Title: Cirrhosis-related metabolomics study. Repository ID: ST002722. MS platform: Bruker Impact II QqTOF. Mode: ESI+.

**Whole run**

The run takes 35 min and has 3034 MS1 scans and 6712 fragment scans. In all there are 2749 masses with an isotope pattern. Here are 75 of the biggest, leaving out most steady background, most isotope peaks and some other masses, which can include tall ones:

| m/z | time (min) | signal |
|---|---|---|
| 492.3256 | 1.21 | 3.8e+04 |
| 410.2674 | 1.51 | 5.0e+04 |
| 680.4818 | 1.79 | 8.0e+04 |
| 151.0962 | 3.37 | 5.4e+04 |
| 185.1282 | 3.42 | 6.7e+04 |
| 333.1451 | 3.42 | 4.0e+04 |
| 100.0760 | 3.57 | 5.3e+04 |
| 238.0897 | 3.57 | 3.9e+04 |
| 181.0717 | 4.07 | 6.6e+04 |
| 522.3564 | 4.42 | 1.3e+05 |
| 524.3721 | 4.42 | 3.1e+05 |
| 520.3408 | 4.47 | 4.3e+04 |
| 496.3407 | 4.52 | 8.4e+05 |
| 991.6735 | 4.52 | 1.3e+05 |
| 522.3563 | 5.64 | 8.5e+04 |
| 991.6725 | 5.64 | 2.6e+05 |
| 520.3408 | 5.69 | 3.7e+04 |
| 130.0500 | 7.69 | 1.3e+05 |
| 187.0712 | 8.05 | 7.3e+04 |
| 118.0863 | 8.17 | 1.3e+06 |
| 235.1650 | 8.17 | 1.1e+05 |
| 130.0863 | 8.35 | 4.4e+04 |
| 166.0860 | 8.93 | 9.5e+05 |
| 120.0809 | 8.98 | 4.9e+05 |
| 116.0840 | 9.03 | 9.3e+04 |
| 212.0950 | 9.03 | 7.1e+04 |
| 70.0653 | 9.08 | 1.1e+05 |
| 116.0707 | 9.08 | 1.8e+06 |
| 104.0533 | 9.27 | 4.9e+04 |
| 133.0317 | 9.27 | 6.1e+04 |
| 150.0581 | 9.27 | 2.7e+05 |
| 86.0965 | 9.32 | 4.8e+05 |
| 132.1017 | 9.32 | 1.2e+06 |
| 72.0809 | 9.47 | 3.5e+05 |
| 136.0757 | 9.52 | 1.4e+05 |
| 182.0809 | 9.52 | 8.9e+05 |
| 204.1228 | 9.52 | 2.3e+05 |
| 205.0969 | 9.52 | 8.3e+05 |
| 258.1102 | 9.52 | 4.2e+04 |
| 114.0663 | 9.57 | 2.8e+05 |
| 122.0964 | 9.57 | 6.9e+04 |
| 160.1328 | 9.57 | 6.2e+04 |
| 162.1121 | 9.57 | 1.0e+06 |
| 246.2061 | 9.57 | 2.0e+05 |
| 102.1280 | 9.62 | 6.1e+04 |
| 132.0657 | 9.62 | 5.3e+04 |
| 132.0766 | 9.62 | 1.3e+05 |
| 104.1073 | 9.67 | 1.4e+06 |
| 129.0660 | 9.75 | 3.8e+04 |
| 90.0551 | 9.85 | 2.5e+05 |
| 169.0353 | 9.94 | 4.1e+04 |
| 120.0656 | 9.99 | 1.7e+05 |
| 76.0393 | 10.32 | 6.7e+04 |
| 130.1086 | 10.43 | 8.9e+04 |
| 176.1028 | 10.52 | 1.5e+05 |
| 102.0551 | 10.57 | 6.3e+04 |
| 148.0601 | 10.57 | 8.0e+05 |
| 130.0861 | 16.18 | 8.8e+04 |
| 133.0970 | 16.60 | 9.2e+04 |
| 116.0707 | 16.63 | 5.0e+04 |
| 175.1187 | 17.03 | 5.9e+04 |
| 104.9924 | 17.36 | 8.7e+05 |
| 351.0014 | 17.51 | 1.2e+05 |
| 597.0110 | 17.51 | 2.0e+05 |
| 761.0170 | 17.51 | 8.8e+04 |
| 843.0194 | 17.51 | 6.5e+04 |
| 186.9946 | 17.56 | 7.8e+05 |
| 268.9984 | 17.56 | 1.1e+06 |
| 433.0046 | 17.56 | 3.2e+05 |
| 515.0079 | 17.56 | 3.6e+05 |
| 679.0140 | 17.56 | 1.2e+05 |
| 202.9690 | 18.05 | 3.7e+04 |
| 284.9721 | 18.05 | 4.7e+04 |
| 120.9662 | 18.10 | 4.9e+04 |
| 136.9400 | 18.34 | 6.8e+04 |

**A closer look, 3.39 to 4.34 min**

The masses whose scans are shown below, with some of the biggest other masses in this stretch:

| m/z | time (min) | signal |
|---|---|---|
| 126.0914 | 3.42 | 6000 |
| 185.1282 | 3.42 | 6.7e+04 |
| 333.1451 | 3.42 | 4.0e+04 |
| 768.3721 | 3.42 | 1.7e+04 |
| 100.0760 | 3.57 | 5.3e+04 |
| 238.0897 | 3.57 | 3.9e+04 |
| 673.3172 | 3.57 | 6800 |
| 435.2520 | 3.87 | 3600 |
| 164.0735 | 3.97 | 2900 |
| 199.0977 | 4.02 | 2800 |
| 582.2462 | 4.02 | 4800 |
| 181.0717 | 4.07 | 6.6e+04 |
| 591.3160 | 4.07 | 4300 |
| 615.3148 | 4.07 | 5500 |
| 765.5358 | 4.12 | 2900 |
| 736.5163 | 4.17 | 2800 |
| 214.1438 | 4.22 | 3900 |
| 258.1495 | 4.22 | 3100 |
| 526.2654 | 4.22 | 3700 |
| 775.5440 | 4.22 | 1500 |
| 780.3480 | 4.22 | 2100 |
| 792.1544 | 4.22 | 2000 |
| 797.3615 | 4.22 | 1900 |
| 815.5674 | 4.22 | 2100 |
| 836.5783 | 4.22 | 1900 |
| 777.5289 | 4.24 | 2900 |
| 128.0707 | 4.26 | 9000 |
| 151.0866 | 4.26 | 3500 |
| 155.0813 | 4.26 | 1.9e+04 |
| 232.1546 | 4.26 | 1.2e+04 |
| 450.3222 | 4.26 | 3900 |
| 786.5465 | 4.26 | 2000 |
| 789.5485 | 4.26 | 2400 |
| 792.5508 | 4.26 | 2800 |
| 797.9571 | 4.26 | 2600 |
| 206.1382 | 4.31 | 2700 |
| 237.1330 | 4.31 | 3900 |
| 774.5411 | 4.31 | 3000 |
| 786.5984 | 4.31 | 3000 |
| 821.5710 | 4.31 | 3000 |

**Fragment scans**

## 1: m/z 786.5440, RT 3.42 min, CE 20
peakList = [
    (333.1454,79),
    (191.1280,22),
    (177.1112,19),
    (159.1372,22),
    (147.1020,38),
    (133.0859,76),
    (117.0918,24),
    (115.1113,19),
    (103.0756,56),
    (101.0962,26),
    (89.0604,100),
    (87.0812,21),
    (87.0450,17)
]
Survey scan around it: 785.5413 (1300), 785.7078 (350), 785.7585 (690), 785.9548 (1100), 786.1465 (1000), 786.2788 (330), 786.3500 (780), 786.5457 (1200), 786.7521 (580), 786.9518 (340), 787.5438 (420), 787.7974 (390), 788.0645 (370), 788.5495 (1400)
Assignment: Small ions: 89.0604 C4H9O2+, 87.0450 C4H7O2+. No confident formula. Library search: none. The spectrum may be mixed.

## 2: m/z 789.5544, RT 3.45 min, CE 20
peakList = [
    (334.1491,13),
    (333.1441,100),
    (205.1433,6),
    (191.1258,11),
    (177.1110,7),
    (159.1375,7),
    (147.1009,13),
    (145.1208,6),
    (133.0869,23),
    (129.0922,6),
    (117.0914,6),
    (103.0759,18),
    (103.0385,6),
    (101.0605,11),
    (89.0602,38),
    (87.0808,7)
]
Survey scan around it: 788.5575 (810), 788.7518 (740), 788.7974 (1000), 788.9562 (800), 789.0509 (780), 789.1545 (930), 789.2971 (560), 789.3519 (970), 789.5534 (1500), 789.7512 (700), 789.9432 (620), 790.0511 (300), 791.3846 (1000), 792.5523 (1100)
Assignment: Small ions: 103.0385 C4H7O3+, 89.0602 C4H9O2+. No confident formula. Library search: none. The spectrum may be mixed.

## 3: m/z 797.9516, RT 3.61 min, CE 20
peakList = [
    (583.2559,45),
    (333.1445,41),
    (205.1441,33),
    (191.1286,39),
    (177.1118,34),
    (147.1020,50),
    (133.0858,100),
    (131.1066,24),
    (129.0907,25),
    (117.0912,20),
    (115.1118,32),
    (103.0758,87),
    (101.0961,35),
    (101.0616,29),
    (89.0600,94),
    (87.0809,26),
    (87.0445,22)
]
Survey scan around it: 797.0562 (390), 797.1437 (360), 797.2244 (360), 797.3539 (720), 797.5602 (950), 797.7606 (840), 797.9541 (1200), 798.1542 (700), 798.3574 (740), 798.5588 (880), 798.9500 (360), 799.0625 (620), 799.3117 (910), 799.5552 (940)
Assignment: Small ions: 101.0616 C5H9O2+, 89.0600 C4H9O2+, 87.0445 C4H7O2+. No confident formula. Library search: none. The spectrum may be mixed.

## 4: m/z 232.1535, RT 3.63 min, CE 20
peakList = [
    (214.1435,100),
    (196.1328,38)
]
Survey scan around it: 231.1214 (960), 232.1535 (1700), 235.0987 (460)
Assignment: Tentative composition C11H22NO4+.
Peaks:
  196.1328 C11H18NO2+ loss of 2 H2O
  214.1435 C11H20NO3+ loss of H2O

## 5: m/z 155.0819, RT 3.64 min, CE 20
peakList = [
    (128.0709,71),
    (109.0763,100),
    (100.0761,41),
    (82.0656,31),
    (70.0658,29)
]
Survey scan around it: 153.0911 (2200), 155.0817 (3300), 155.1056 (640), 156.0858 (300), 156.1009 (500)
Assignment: [M+H]+ of C7H10N2O2, probably 1-(cyanomethyl)pyrrolidine-2-carboxylic acid, N#CCN1CCCC1C(=O)O. Class: Carboxylic acids and derivatives.
Ranked candidates for C7H10N2O2 [M+H]+:
  1-(cyanomethyl)pyrrolidine-2-carboxylic acid, N#CCN1CCCC1C(=O)O, p=0.72
  none of these, p=0.28
Peaks:
  70.0658 C4H8N+ pyrrolinium (proline/pyrrolidine immonium)
  82.0656 C5H8N+ loss of C2H3NO2
  100.0761 C5H10NO+ loss of C2HNO
  109.0763 C6H9N2+ loss of CH2O2
  128.0709 C6H10NO2+ loss of HCN

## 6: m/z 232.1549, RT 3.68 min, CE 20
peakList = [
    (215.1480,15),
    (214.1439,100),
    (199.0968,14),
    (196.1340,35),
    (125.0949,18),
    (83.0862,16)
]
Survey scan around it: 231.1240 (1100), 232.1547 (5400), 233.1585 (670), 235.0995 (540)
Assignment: Ion formula C11H22NO4+; adduct and structure open.
Peaks:
  83.0862 C6H11+
  125.0949 C8H13O+
  196.1340 C11H18NO2+ loss of 2 H2O
  214.1439 C11H20NO3+ loss of H2O

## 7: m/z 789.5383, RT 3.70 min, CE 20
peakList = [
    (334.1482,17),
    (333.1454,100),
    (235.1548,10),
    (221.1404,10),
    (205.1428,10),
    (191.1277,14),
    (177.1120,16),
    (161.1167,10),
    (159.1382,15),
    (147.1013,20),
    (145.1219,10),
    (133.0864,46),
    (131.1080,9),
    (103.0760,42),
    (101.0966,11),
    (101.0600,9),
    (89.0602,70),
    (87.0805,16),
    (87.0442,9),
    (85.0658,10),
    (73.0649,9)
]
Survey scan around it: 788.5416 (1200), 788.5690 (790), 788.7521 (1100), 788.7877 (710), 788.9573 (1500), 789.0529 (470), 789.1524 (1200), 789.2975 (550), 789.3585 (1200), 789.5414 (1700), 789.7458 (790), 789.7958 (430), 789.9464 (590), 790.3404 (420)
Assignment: Small ions: 89.0602 C4H9O2+, 87.0442 C4H7O2+. No confident formula. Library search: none. The spectrum may be mixed.

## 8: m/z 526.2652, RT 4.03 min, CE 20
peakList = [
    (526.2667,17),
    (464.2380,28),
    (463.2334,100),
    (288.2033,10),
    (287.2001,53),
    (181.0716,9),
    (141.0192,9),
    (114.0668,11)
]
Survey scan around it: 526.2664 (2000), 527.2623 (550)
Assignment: C26H40NO10+; most likely C26H36O10 as [M+NH4]+. No structure assigned.
Peaks:
  141.0192 C6H5O4+
  181.0716 C6H13O6+
  287.2001 C19H27O2+
  463.2334 C25H35O8+ loss of CH5NO2
  526.2667 C26H40NO10+ precursor

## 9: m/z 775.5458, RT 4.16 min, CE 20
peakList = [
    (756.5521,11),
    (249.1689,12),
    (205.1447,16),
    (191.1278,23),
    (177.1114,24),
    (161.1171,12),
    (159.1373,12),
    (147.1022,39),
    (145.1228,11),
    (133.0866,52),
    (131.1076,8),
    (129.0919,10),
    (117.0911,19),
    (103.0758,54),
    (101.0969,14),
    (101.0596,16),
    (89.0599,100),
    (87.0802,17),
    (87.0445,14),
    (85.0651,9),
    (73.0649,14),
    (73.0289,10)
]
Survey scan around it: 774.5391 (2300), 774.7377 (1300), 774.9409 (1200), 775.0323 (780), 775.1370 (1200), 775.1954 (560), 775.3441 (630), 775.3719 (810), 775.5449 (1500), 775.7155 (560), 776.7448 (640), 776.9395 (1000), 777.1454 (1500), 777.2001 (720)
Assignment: Small ions: 89.0599 C4H9O2+, 87.0445 C4H7O2+, 73.0289 C3H5O2+. No confident formula. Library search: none. The spectrum may be mixed.

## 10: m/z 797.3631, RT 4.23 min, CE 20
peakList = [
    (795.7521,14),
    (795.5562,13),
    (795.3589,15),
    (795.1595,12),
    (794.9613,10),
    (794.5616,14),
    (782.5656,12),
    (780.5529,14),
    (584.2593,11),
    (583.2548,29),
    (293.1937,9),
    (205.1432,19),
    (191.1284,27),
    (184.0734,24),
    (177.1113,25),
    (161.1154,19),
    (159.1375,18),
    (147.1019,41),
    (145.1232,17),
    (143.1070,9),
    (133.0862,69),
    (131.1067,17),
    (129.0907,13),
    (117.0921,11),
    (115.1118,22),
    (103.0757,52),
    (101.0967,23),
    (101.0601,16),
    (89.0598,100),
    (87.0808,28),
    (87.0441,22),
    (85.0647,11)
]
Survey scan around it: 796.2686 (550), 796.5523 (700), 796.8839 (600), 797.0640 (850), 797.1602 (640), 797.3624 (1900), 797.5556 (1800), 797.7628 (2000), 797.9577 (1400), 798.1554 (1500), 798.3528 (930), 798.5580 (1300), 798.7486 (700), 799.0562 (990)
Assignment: Small ions: 89.0598 C4H9O2+, 87.0441 C4H7O2+. No confident formula. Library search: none. The spectrum may be mixed.

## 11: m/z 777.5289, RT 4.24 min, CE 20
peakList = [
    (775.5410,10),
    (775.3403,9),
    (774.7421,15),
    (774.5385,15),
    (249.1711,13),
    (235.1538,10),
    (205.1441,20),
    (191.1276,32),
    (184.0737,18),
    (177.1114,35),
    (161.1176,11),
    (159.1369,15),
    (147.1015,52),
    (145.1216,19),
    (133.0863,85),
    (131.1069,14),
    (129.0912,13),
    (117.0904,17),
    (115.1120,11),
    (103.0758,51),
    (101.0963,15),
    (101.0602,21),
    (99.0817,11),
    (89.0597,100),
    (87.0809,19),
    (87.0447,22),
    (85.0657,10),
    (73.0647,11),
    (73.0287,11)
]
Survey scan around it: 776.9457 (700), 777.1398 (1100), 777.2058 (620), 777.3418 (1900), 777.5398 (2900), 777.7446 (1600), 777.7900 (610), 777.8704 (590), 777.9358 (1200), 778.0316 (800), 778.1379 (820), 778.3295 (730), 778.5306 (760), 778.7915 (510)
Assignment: Small ions: 89.0597 C4H9O2+, 87.0447 C4H7O2+, 73.0287 C3H5O2+. No confident formula. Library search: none.

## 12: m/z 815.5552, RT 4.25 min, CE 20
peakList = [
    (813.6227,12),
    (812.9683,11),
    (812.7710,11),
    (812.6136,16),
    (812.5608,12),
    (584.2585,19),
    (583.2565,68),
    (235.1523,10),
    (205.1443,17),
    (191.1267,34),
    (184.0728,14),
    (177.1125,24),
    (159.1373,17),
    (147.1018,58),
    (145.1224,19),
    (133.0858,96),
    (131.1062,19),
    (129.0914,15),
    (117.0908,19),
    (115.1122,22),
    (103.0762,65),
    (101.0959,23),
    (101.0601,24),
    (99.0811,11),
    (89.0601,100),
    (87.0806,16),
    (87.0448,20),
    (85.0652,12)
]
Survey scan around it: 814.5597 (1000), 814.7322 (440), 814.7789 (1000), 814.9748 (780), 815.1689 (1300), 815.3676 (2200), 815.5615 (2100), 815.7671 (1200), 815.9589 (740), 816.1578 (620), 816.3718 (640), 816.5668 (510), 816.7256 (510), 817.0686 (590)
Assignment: Small ions: 89.0601 C4H9O2+, 87.0448 C4H7O2+. No confident formula. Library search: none. The spectrum may be mixed.

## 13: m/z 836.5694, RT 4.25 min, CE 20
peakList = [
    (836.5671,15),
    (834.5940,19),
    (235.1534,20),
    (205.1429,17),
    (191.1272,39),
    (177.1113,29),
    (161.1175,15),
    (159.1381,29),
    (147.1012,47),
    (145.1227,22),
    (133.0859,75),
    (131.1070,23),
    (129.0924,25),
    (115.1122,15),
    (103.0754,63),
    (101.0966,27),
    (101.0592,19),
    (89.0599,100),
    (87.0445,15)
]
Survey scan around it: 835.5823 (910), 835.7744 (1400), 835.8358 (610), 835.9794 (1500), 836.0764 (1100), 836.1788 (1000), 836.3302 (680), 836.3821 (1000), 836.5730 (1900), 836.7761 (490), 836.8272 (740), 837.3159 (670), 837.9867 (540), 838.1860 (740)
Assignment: Small ions: 89.0599 C4H9O2+, 87.0445 C4H7O2+. No confident formula. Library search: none. The spectrum may be mixed.

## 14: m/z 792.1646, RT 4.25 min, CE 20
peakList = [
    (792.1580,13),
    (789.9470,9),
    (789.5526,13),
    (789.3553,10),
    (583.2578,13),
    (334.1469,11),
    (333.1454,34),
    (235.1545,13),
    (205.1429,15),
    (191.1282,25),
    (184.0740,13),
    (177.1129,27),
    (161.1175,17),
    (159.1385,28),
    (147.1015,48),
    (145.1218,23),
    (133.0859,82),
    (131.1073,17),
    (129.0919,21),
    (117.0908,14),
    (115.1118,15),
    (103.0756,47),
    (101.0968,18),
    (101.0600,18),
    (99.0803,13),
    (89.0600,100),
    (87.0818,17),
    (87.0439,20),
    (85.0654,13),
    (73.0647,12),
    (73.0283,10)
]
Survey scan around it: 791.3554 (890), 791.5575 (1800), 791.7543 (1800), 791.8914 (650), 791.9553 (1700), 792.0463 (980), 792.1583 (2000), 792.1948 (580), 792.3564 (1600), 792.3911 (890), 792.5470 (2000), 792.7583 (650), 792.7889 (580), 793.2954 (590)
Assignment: Small ions: 89.0600 C4H9O2+, 87.0439 C4H7O2+, 73.0283 C3H5O2+. No confident formula. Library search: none. The spectrum may be mixed.

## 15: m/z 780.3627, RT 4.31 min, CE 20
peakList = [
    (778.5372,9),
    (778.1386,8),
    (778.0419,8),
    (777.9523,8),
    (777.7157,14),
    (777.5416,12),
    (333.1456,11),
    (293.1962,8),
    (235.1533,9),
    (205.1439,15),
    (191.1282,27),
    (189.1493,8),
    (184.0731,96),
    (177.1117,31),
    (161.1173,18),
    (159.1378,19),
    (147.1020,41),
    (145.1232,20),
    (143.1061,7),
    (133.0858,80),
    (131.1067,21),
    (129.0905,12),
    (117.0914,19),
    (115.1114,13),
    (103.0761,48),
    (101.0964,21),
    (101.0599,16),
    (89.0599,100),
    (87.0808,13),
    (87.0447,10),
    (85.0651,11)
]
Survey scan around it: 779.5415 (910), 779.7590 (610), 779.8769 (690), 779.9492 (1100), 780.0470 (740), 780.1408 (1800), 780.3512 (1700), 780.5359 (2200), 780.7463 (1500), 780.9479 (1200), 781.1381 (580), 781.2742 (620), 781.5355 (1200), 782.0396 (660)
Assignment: Small ions: 89.0599 C4H9O2+, 87.0447 C4H7O2+. No confident formula. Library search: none.

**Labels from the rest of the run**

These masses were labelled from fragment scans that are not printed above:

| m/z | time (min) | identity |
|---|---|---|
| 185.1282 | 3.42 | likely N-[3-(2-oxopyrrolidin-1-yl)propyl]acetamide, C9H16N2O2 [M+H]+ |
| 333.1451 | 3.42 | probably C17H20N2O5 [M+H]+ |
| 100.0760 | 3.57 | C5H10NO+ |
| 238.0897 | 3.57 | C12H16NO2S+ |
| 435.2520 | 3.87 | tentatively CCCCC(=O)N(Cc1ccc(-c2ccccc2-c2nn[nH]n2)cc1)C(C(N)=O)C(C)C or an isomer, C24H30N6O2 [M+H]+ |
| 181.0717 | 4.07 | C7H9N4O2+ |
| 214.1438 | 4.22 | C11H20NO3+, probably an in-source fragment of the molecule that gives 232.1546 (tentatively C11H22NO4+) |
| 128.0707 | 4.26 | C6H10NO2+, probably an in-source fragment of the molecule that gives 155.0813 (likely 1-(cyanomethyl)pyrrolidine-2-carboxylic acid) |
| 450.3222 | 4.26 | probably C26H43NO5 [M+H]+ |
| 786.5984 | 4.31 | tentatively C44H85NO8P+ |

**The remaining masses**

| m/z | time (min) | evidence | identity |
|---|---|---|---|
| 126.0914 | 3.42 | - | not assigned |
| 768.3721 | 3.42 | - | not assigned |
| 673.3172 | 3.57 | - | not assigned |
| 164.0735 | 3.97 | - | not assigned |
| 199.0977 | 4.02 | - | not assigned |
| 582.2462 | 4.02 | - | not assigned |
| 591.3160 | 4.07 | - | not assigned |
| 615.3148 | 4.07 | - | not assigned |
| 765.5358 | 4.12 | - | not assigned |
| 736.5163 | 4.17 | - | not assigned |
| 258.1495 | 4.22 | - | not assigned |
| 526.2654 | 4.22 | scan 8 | probably C26H36O10 [M+NH4]+ |
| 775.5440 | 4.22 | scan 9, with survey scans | probably an isotope peak of 774.5411 |
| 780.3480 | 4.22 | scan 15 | not assigned |
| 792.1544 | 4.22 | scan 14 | not assigned |
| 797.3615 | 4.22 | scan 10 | not assigned |
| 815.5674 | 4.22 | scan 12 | not assigned |
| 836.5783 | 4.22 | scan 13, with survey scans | probably an isotope peak of 835.5823 |
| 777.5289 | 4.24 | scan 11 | not assigned |
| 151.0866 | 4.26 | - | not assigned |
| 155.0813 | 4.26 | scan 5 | likely 1-(cyanomethyl)pyrrolidine-2-carboxylic acid, C7H10N2O2 [M+H]+ |
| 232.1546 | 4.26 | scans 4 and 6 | tentatively C11H22NO4+ |
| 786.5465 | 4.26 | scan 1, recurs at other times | not assigned (perhaps background, or a peak's tail) |
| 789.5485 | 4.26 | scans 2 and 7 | not assigned |
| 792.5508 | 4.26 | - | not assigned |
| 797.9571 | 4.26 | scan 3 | not assigned |
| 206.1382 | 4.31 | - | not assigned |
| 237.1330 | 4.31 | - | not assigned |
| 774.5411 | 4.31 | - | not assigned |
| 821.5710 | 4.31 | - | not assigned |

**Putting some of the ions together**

- At 4.26 min, 2 masses probably come from one molecule, likely 1-(cyanomethyl)pyrrolidine-2-carboxylic acid (C7H10N2O2): 155.0813 [M+H]+ and 128.0707 fragment.